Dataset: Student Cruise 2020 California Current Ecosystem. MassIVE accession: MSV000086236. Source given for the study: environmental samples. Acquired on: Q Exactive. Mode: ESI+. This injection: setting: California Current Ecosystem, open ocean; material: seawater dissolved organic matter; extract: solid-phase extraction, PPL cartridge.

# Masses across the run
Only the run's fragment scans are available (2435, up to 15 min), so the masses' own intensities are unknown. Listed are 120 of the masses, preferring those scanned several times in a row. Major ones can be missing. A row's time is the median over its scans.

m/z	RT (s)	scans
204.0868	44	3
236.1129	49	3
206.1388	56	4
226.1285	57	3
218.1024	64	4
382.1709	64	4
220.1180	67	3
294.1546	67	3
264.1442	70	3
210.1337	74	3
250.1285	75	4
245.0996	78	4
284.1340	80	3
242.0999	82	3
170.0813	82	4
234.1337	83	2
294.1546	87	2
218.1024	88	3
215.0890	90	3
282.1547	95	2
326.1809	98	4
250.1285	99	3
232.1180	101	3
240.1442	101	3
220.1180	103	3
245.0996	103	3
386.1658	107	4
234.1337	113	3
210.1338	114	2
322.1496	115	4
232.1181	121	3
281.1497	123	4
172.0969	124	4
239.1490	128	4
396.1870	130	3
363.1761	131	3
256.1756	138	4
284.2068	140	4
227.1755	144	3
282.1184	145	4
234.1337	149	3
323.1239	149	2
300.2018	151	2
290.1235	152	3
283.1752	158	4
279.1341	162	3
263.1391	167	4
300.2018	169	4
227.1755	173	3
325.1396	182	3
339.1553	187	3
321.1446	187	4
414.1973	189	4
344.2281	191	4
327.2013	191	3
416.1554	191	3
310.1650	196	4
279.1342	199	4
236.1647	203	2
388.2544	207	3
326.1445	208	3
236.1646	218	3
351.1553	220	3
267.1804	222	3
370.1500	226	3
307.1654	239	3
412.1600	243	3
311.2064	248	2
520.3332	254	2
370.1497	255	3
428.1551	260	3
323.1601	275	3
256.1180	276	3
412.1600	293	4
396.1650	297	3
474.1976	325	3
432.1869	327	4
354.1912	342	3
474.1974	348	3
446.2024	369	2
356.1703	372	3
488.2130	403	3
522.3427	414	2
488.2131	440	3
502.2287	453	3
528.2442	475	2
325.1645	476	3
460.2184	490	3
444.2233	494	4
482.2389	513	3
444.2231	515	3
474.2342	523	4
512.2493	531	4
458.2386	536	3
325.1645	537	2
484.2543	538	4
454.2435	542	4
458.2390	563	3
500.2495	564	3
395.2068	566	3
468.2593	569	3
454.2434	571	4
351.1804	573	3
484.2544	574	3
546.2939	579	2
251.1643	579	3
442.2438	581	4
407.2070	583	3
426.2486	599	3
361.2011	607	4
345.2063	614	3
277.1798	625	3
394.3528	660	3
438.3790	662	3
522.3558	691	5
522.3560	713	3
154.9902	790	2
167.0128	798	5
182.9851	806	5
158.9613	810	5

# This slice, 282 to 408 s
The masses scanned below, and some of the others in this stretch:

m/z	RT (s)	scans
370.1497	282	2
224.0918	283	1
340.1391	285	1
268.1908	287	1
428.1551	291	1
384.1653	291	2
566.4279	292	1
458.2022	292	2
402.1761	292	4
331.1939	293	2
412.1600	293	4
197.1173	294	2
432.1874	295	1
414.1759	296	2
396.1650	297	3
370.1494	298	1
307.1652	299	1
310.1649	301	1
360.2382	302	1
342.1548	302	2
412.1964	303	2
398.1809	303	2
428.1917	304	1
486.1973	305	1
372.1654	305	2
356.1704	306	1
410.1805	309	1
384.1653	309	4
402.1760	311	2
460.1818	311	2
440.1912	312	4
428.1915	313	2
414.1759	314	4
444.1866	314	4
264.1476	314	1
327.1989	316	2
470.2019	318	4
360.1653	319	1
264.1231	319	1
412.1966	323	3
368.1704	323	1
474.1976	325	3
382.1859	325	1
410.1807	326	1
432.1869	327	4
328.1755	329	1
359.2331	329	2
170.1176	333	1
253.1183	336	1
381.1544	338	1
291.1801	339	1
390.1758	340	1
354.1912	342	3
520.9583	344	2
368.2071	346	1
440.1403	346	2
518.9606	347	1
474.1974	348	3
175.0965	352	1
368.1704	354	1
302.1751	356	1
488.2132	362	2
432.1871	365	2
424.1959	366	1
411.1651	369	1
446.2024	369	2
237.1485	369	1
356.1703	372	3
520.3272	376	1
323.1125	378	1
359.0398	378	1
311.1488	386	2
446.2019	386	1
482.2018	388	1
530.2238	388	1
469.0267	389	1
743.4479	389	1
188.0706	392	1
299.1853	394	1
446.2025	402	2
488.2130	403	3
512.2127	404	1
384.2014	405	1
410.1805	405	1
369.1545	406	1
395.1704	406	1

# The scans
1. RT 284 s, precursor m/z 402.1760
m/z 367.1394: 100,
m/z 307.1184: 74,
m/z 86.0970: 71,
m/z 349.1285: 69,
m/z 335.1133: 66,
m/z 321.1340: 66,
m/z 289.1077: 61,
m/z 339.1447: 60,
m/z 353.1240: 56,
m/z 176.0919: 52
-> Ion formula C18H28NO9+; adduct and structure open.
Assigned peaks:
  367.1394 = C18H23O8+
  353.1240 = C17H21O8+
  349.1285 = C18H21O7+
  339.1447 = C17H23O7+
  335.1133 = C17H19O7+
  321.1340 = C17H21O6+
  307.1184 = C16H19O6+
  289.1077 = C16H17O5+
  176.0919 = C7H14NO4+

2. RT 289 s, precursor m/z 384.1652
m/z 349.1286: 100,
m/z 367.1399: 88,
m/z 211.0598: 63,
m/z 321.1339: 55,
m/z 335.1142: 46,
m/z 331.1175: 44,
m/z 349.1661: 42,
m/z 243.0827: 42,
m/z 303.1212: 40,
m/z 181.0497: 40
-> Ion formula C18H26NO8+; adduct and structure open.
Assigned peaks:
  367.1399 = C18H23O8+
  349.1286 = C18H21O7+
  335.1142 = C17H19O7+
  321.1339 = C17H21O6+
  211.0598 = C10H11O5+
  181.0497 = C9H9O4+

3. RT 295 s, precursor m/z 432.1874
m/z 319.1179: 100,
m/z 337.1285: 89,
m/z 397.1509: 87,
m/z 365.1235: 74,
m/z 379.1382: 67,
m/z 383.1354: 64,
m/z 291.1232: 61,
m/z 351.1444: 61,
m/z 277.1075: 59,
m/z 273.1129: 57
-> Ion formula C19H30NO10+; adduct and structure open.
Assigned peaks:
  397.1509 = C19H25O9+
  383.1354 = C18H23O9+
  365.1235 = C18H21O8+
  351.1444 = C18H23O7+
  337.1285 = C17H21O7+
  319.1179 = C17H19O6+
  291.1232 = C16H19O5+
  273.1129 = C16H17O4+

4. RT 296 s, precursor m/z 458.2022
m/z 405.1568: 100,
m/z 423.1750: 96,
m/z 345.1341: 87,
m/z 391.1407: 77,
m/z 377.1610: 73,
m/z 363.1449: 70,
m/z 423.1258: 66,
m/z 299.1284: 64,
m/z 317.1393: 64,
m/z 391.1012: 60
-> Ion formula C21H32NO10+; adduct and structure open.
Assigned peaks:
  405.1568 = C21H25O8+
  391.1407 = C20H23O8+
  377.1610 = C20H25O7+
  363.1449 = C19H23O7+
  345.1341 = C19H21O6+
  317.1393 = C18H21O5+
  299.1284 = C18H19O4+

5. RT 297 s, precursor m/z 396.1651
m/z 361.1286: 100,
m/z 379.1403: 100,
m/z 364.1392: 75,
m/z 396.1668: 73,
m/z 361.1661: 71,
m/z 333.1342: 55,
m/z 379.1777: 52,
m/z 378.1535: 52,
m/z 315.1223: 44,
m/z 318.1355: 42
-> Ion formula C19H26NO8+; adduct and structure open.
Assigned peaks:
  396.1668 = C19H26NO8+ precursor
  379.1403 = C19H23O8+
  364.1392 = C18H22NO7+
  361.1286 = C19H21O7+
  333.1342 = C18H21O6+
  318.1355 = C17H20NO5+

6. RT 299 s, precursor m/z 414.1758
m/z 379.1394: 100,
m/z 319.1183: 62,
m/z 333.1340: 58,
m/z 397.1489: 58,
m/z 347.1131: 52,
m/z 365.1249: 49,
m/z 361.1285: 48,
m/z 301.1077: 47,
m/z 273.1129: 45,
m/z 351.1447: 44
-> Ion C19H28NO9+, likely [M+NH4]+ of C19H24O9; structure open.
Assigned peaks:
  379.1394 = C19H23O8+
  365.1249 = C18H21O8+
  361.1285 = C19H21O7+
  351.1447 = C18H23O7+
  347.1131 = C18H19O7+
  333.1340 = C18H21O6+
  319.1183 = C17H19O6+
  301.1077 = C17H17O5+
  273.1129 = C16H17O4+

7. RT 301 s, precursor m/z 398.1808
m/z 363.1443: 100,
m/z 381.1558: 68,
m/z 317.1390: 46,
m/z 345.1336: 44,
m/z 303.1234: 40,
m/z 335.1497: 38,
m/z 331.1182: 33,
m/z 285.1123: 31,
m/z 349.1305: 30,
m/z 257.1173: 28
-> Ion formula C19H28NO8+; adduct and structure open.
Assigned peaks:
  381.1558 = C19H25O8+
  363.1443 = C19H23O7+
  345.1336 = C19H21O6+
  335.1497 = C18H23O6+
  331.1182 = C18H19O6+
  317.1390 = C18H21O5+
  303.1234 = C17H19O5+
  285.1123 = C17H17O4+
  257.1173 = C16H17O3+

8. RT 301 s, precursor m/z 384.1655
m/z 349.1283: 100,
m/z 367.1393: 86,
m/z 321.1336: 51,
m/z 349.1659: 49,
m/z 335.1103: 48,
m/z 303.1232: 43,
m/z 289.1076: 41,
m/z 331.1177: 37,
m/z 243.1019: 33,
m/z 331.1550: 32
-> Ion formula C18H26NO8+; adduct and structure open.
Assigned peaks:
  367.1393 = C18H23O8+
  349.1283 = C18H21O7+
  331.1177 = C18H19O6+
  321.1336 = C17H21O6+
  303.1232 = C17H19O5+
  289.1076 = C16H17O5+
  243.1019 = C15H15O3+

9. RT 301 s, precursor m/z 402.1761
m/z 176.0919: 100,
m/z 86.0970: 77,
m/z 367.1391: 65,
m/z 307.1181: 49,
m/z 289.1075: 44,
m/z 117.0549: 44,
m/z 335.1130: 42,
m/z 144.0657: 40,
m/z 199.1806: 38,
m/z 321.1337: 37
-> Ion formula C18H28NO9+; adduct and structure open.
Assigned peaks:
  367.1391 = C18H23O8+
  335.1130 = C17H19O7+
  321.1337 = C17H21O6+
  307.1181 = C16H19O6+
  289.1075 = C16H17O5+
  176.0919 = C7H14NO4+
  117.0549 = C5H9O3+

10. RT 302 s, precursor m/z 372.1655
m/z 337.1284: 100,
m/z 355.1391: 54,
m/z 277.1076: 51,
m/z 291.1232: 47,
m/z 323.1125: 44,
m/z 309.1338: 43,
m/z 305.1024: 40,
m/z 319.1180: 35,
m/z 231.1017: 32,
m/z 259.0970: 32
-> Ion C17H26NO8+, likely [M+NH4]+ of C17H22O8; structure open.
Assigned peaks:
  355.1391 = C17H23O8+
  337.1284 = C17H21O7+
  319.1180 = C17H19O6+
  309.1338 = C16H21O6+
  305.1024 = C16H17O6+
  291.1232 = C16H19O5+
  277.1076 = C15H17O5+
  259.0970 = C15H15O4+
  231.1017 = C14H15O3+

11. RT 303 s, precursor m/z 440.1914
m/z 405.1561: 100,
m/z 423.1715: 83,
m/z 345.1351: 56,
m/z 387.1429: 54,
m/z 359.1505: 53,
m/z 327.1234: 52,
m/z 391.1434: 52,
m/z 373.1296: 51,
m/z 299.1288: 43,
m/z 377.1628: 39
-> Ion C21H30NO9+, likely [M+NH4]+ of C21H26O9; structure open.
Assigned peaks:
  405.1561 = C21H25O8+
  373.1296 = C20H21O7+
  359.1505 = C20H23O6+
  345.1351 = C19H21O6+
  327.1234 = C19H19O5+
  299.1288 = C18H19O4+

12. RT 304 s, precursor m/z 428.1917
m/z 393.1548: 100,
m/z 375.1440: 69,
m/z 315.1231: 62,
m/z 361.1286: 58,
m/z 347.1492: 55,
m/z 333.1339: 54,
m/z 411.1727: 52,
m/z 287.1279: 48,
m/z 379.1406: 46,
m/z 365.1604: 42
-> Ion C20H30NO9+, likely [M+NH4]+ of C20H26O9; structure open.
Assigned peaks:
  393.1548 = C20H25O8+
  379.1406 = C19H23O8+
  375.1440 = C20H23O7+
  365.1604 = C19H25O7+
  361.1286 = C19H21O7+
  347.1492 = C19H23O6+
  333.1339 = C18H21O6+
  315.1231 = C18H19O5+
  287.1279 = C17H19O4+

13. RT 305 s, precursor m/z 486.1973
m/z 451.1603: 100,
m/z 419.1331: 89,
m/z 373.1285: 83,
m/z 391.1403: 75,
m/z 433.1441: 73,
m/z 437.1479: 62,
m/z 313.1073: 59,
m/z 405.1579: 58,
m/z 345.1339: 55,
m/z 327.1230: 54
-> Ion formula C22H32NO11+; adduct and structure open.
Assigned peaks:
  451.1603 = C22H27O10+
  391.1403 = C20H23O8+
  373.1285 = C20H21O7+
  345.1339 = C19H21O6+
  327.1230 = C19H19O5+

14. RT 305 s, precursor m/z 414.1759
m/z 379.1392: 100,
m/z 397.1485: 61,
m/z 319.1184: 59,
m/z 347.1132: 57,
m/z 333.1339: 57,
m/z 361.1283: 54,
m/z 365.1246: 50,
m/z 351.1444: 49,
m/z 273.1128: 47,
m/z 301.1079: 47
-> Ion C19H28NO9+, likely [M+NH4]+ of C19H24O9; structure open.
Assigned peaks:
  379.1392 = C19H23O8+
  365.1246 = C18H21O8+
  361.1283 = C19H21O7+
  351.1444 = C18H23O7+
  347.1132 = C18H19O7+
  333.1339 = C18H21O6+
  319.1184 = C17H19O6+
  301.1079 = C17H17O5+
  273.1128 = C16H17O4+

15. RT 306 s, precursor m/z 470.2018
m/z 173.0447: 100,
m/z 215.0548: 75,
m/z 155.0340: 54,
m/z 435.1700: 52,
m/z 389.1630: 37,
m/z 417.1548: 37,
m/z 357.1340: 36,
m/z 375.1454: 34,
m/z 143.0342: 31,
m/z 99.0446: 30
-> Ion C22H32NO10+, likely [M+NH4]+ of C22H28O10; structure open.
Assigned peaks:
  417.1548 = C22H25O8+
  375.1454 = C20H23O7+
  357.1340 = C20H21O6+
  215.0548 = C9H11O6+
  173.0447 = C7H9O5+
  155.0340 = C7H7O4+
  143.0342 = C6H7O4+
  99.0446 = C5H7O2+

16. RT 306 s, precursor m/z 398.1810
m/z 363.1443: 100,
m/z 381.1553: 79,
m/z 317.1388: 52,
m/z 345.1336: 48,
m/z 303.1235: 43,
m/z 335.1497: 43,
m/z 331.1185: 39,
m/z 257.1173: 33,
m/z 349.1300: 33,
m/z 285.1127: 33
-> Ion C19H28NO8+, likely [M+NH4]+ of C19H24O8; structure open.
Assigned peaks:
  381.1553 = C19H25O8+
  363.1443 = C19H23O7+
  349.1300 = C18H21O7+
  345.1336 = C19H21O6+
  335.1497 = C18H23O6+
  331.1185 = C18H19O6+
  317.1388 = C18H21O5+
  303.1235 = C17H19O5+
  285.1127 = C17H17O4+
  257.1173 = C16H17O3+

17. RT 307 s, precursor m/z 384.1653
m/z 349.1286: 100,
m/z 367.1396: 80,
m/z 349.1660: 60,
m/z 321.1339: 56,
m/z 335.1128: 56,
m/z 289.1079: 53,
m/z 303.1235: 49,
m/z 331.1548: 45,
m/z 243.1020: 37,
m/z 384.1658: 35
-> Ion formula C18H26NO8+; adduct and structure open.
Assigned peaks:
  384.1658 = C18H26NO8+ precursor
  367.1396 = C18H23O8+
  349.1286 = C18H21O7+
  335.1128 = C17H19O7+
  321.1339 = C17H21O6+
  303.1235 = C17H19O5+
  289.1079 = C16H17O5+
  243.1020 = C15H15O3+

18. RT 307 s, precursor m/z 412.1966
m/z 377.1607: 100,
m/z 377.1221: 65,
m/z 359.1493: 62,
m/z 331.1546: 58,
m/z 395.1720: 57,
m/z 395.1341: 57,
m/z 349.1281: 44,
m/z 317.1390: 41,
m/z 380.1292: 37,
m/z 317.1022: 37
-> Ion C20H30NO8+, likely [M+NH4]+ of C20H26O8; structure open.
Assigned peaks:
  395.1720 = C20H27O8+
  377.1607 = C20H25O7+
  359.1493 = C20H23O6+
  331.1546 = C19H23O5+
  317.1390 = C18H21O5+
  317.1022 = C17H17O6+

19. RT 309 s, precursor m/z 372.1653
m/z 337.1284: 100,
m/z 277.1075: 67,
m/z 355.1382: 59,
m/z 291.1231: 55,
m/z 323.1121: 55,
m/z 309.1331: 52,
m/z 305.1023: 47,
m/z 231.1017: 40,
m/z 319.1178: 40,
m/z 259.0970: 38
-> Ion C17H26NO8+, likely [M+NH4]+ of C17H22O8; structure open.
Assigned peaks:
  337.1284 = C17H21O7+
  319.1178 = C17H19O6+
  305.1023 = C16H17O6+
  291.1231 = C16H19O5+
  277.1075 = C15H17O5+
  259.0970 = C15H15O4+
  231.1017 = C14H15O3+

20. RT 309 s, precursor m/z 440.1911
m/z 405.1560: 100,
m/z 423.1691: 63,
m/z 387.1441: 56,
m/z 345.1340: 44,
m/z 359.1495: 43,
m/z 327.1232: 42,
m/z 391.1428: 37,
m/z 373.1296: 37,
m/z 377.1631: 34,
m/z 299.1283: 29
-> Ion C21H30NO9+, likely [M+NH4]+ of C21H26O9; structure open.
Assigned peaks:
  405.1560 = C21H25O8+
  387.1441 = C21H23O7+
  373.1296 = C20H21O7+
  359.1495 = C20H23O6+
  345.1340 = C19H21O6+
  327.1232 = C19H19O5+
  299.1283 = C18H19O4+

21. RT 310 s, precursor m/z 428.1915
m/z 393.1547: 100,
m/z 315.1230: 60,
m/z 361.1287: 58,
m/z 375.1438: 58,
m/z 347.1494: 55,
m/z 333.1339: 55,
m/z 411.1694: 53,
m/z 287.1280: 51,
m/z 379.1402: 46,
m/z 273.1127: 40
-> Ion C20H30NO9+, likely [M+NH4]+ of C20H26O9; structure open.
Assigned peaks:
  393.1547 = C20H25O8+
  379.1402 = C19H23O8+
  361.1287 = C19H21O7+
  347.1494 = C19H23O6+
  333.1339 = C18H21O6+
  315.1230 = C18H19O5+
  287.1280 = C17H19O4+

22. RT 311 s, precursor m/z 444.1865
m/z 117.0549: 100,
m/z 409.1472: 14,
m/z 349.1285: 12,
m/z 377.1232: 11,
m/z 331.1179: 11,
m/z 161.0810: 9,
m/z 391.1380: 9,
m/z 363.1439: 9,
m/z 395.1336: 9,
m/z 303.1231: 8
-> Ion C20H30NO10+, likely [M+NH4]+ of C20H26O10; structure open.
Assigned peaks:
  377.1232 = C19H21O8+
  349.1285 = C18H21O7+
  331.1179 = C18H19O6+
  303.1231 = C17H19O5+
  161.0810 = C7H13O4+
  117.0549 = C5H9O3+

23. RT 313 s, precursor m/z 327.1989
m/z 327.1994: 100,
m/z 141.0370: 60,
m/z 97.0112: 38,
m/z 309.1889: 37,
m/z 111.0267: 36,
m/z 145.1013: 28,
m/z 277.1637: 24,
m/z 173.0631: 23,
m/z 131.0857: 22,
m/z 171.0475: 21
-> Ion formula C18H31O3S+; adduct and structure open.
Assigned peaks:
  327.1994 = C18H31O3S+ precursor
  309.1889 = C18H29O2S+
  277.1637 = C17H25OS+
  173.0631 = C8H13O2S+
  171.0475 = C8H11O2S+
  145.1013 = C11H13+
  141.0370 = C7H9OS+
  131.0857 = C10H11+
  111.0267 = C6H7S+
  97.0112 = C5H5S+

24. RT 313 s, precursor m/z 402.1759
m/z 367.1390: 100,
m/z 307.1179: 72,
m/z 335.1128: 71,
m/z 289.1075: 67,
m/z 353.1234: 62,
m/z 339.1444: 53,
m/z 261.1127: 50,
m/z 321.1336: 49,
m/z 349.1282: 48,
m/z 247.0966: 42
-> Ion C18H28NO9+, likely [M+NH4]+ of C18H24O9; structure open.
Assigned peaks:
  367.1390 = C18H23O8+
  353.1234 = C17H21O8+
  339.1444 = C17H23O7+
  335.1128 = C17H19O7+
  321.1336 = C17H21O6+
  307.1179 = C16H19O6+
  289.1075 = C16H17O5+
  261.1127 = C15H17O4+

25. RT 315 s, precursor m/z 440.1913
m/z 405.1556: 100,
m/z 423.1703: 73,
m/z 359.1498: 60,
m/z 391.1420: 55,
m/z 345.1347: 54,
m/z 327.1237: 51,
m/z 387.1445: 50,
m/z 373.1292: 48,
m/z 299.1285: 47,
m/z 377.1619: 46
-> Ion formula C21H30NO9+; adduct and structure open.
Assigned peaks:
  405.1556 = C21H25O8+
  387.1445 = C21H23O7+
  373.1292 = C20H21O7+
  359.1498 = C20H23O6+
  345.1347 = C19H21O6+
  327.1237 = C19H19O5+
  299.1285 = C18H19O4+

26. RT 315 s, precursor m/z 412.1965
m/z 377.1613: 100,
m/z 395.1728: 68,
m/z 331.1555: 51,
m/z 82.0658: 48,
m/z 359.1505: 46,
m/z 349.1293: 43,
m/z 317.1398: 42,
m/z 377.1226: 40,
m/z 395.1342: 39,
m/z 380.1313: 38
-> Ion formula C20H30NO8+; adduct and structure open.
Assigned peaks:
  377.1613 = C20H25O7+
  359.1505 = C20H23O6+
  349.1293 = C18H21O7+
  331.1555 = C19H23O5+
  317.1398 = C18H21O5+

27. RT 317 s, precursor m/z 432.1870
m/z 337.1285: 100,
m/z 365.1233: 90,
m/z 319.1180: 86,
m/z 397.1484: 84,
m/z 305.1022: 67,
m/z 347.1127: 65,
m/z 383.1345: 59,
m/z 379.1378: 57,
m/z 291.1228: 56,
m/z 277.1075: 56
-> Ion C19H30NO10+, likely [M+NH4]+ of C19H26O10; structure open.
Assigned peaks:
  383.1345 = C18H23O9+
  365.1233 = C18H21O8+
  347.1127 = C18H19O7+
  337.1285 = C17H21O7+
  319.1180 = C17H19O6+
  305.1022 = C16H17O6+
  291.1228 = C16H19O5+

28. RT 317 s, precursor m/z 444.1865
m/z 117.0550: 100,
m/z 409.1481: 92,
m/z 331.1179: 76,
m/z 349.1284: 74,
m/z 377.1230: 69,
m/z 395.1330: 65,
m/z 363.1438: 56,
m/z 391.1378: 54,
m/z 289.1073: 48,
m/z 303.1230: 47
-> Ion C20H30NO10+, likely [M+NH4]+ of C20H26O10; structure open.
Assigned peaks:
  349.1284 = C18H21O7+
  331.1179 = C18H19O6+
  303.1230 = C17H19O5+
  117.0550 = C5H9O3+

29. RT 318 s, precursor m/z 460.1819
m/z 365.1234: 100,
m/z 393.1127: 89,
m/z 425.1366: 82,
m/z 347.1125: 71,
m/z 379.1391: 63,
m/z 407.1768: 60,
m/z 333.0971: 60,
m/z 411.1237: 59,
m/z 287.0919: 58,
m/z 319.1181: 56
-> Ion C20H30NO11+, likely [M+NH4]+ of C20H26O11; structure open.
Assigned peaks:
  379.1391 = C19H23O8+
  365.1234 = C18H21O8+
  333.0971 = C17H17O7+
  319.1181 = C17H19O6+

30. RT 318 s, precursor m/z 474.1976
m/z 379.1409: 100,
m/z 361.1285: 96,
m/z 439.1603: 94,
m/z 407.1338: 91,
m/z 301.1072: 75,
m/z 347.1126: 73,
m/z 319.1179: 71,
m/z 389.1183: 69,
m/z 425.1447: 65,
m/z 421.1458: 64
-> Ion C21H32NO11+, likely [M+NH4]+ of C21H28O11; structure open.
Assigned peaks:
  439.1603 = C21H27O10+
  425.1447 = C20H25O10+
  407.1338 = C20H23O9+
  379.1409 = C19H23O8+
  361.1285 = C19H21O7+

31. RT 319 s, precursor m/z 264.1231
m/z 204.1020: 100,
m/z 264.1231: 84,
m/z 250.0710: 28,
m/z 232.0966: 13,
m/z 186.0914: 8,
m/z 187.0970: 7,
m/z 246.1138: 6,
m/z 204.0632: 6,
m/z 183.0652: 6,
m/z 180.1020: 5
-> Best ion formula, uncertain: C14H18NO4+. The call may need more than this one scan.
Assigned peaks:
  264.1231 = C14H18NO4+ precursor
  246.1138 = C14H16NO3+
  232.0966 = C13H14NO3+
  204.1020 = C12H14NO2+
  187.0970 = C9H15O4+
  186.0914 = C12H12NO+
  183.0652 = C9H11O4+
  180.1020 = C10H14NO2+

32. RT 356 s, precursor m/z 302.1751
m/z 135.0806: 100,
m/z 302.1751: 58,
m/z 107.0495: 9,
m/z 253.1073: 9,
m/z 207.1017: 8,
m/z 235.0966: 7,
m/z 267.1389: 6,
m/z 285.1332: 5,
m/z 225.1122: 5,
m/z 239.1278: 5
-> [M+NH4]+ of C18H20O3; a weak lead is 4-[2-[4-(oxiran-2-ylmethoxy)phenyl]propan-2-yl]phenol, CC(C)(c1ccc(O)cc1)c1ccc(OCC2CO2)cc1 or something close to it.
Assigned peaks:
  302.1751 = C18H24NO3+ precursor
  267.1389 = C18H19O2+
  207.1017 = C12H15O3+
  135.0806 = C9H11O+
  107.0495 = C7H7O+
Chance of each structure for C18H20O3 [M+NH4]+:
  0.27 4-[2-[4-(oxiran-2-ylmethoxy)phenyl]propan-2-yl]phenol, CC(C)(c1ccc(O)cc1)c1ccc(OCC2CO2)cc1
  0.73 other

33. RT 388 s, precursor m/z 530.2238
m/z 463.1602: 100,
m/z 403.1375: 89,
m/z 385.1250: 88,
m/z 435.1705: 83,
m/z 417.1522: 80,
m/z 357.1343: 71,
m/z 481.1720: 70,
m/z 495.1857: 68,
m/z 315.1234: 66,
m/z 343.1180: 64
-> Best ion formula, uncertain: C24H36NO12+.

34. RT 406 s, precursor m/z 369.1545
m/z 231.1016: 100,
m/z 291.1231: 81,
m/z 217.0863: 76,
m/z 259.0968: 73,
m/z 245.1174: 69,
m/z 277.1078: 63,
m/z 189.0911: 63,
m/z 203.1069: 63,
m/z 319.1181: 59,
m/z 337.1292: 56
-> Ion C18H25O8+, likely [M+H]+ of C18H24O8; structure open.
Assigned peaks:
  337.1292 = C17H21O7+
  319.1181 = C17H19O6+
  291.1231 = C16H19O5+
  277.1078 = C15H17O5+
  259.0968 = C15H15O4+
  245.1174 = C15H17O3+
  231.1016 = C14H15O3+
  217.0863 = C13H13O3+
  203.1069 = C13H15O2+
  189.0911 = C12H13O2+

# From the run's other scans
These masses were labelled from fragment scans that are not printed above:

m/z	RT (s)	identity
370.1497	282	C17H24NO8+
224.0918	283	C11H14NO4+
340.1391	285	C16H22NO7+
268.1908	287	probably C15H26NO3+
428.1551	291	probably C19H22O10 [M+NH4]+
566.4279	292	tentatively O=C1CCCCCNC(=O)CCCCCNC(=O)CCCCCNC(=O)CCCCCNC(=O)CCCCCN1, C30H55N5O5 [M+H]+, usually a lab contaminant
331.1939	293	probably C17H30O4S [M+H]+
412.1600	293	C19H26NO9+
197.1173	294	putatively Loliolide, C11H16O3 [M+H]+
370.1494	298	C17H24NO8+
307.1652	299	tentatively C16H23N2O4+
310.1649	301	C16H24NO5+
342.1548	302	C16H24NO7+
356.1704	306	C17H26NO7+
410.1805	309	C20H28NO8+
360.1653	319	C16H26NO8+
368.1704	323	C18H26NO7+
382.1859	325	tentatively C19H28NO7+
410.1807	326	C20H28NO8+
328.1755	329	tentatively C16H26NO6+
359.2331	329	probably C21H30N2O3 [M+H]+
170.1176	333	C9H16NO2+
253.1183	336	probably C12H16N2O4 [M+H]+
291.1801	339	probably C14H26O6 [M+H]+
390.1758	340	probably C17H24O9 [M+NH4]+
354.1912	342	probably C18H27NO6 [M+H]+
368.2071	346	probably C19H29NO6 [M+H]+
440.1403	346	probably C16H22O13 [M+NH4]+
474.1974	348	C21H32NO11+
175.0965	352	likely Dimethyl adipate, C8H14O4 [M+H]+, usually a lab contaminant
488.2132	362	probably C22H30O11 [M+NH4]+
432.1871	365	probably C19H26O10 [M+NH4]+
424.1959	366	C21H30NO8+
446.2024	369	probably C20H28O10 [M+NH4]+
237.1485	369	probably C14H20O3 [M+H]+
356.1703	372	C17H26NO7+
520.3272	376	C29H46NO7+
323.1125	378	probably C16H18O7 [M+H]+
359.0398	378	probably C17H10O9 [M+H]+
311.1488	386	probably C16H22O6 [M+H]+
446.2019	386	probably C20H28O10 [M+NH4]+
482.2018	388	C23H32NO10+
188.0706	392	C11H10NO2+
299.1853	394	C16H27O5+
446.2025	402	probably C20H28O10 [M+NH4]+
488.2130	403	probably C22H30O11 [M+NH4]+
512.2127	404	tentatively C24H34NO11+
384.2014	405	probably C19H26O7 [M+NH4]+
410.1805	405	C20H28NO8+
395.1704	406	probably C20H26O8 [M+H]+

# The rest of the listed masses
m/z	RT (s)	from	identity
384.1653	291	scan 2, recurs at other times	C18H26NO8+ (perhaps background, or a peak's tail)
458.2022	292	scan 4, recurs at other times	C21H32NO10+ (perhaps background, or a peak's tail)
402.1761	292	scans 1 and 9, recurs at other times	C18H28NO9+ (perhaps background, or a peak's tail)
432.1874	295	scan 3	C19H30NO10+
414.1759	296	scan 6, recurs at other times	probably C19H24O9 [M+NH4]+ (perhaps background, or a peak's tail)
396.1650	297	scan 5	C19H26NO8+
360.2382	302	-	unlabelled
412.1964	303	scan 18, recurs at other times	probably C20H26O8 [M+NH4]+ (perhaps background, or a peak's tail)
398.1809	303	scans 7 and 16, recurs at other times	probably C19H24O8 [M+NH4]+ (perhaps background, or a peak's tail)
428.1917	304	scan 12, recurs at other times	probably C20H26O9 [M+NH4]+ (perhaps background, or a peak's tail)
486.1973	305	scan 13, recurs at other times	C22H32NO11+ (perhaps background, or a peak's tail)
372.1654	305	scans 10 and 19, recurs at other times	probably C17H22O8 [M+NH4]+ (perhaps background, or a peak's tail)
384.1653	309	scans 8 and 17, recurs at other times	C18H26NO8+ (perhaps background, or a peak's tail)
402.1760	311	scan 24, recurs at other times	probably C18H24O9 [M+NH4]+ (perhaps background, or a peak's tail)
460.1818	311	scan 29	probably C20H26O11 [M+NH4]+
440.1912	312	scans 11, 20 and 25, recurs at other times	probably C21H26O9 [M+NH4]+ (perhaps background, or a peak's tail)
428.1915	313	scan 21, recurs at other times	probably C20H26O9 [M+NH4]+ (perhaps background, or a peak's tail)
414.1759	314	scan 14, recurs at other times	probably C19H24O9 [M+NH4]+ (perhaps background, or a peak's tail)
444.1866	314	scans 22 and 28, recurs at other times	probably C20H26O10 [M+NH4]+ (perhaps background, or a peak's tail)
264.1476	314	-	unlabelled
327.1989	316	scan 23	C18H31O3S+
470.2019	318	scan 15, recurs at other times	probably C22H28O10 [M+NH4]+ (perhaps background, or a peak's tail)
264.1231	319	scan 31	tentatively C14H18NO4+
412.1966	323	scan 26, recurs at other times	C20H30NO8+ (perhaps background, or a peak's tail)
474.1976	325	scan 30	probably C21H28O11 [M+NH4]+
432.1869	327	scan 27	probably C19H26O10 [M+NH4]+
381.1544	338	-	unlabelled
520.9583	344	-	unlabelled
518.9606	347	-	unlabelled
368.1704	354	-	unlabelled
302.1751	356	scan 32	tentatively 4-[2-[4-(oxiran-2-ylmethoxy)phenyl]propan-2-yl]phenol or an isomer, C18H20O3 [M+NH4]+, usually a lab contaminant
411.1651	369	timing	probably [M+H-H2O]+ of the molecule that gives 446.2024 (C20H28O10)
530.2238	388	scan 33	tentatively C24H36NO12+
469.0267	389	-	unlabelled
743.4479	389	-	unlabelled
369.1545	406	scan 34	probably C18H24O8 [M+H]+

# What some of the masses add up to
- At 369 s, 2 masses probably come from one molecule, C20H28O10: 446.2024 [M+NH4]+ and 411.1651 [M+H-H2O]+.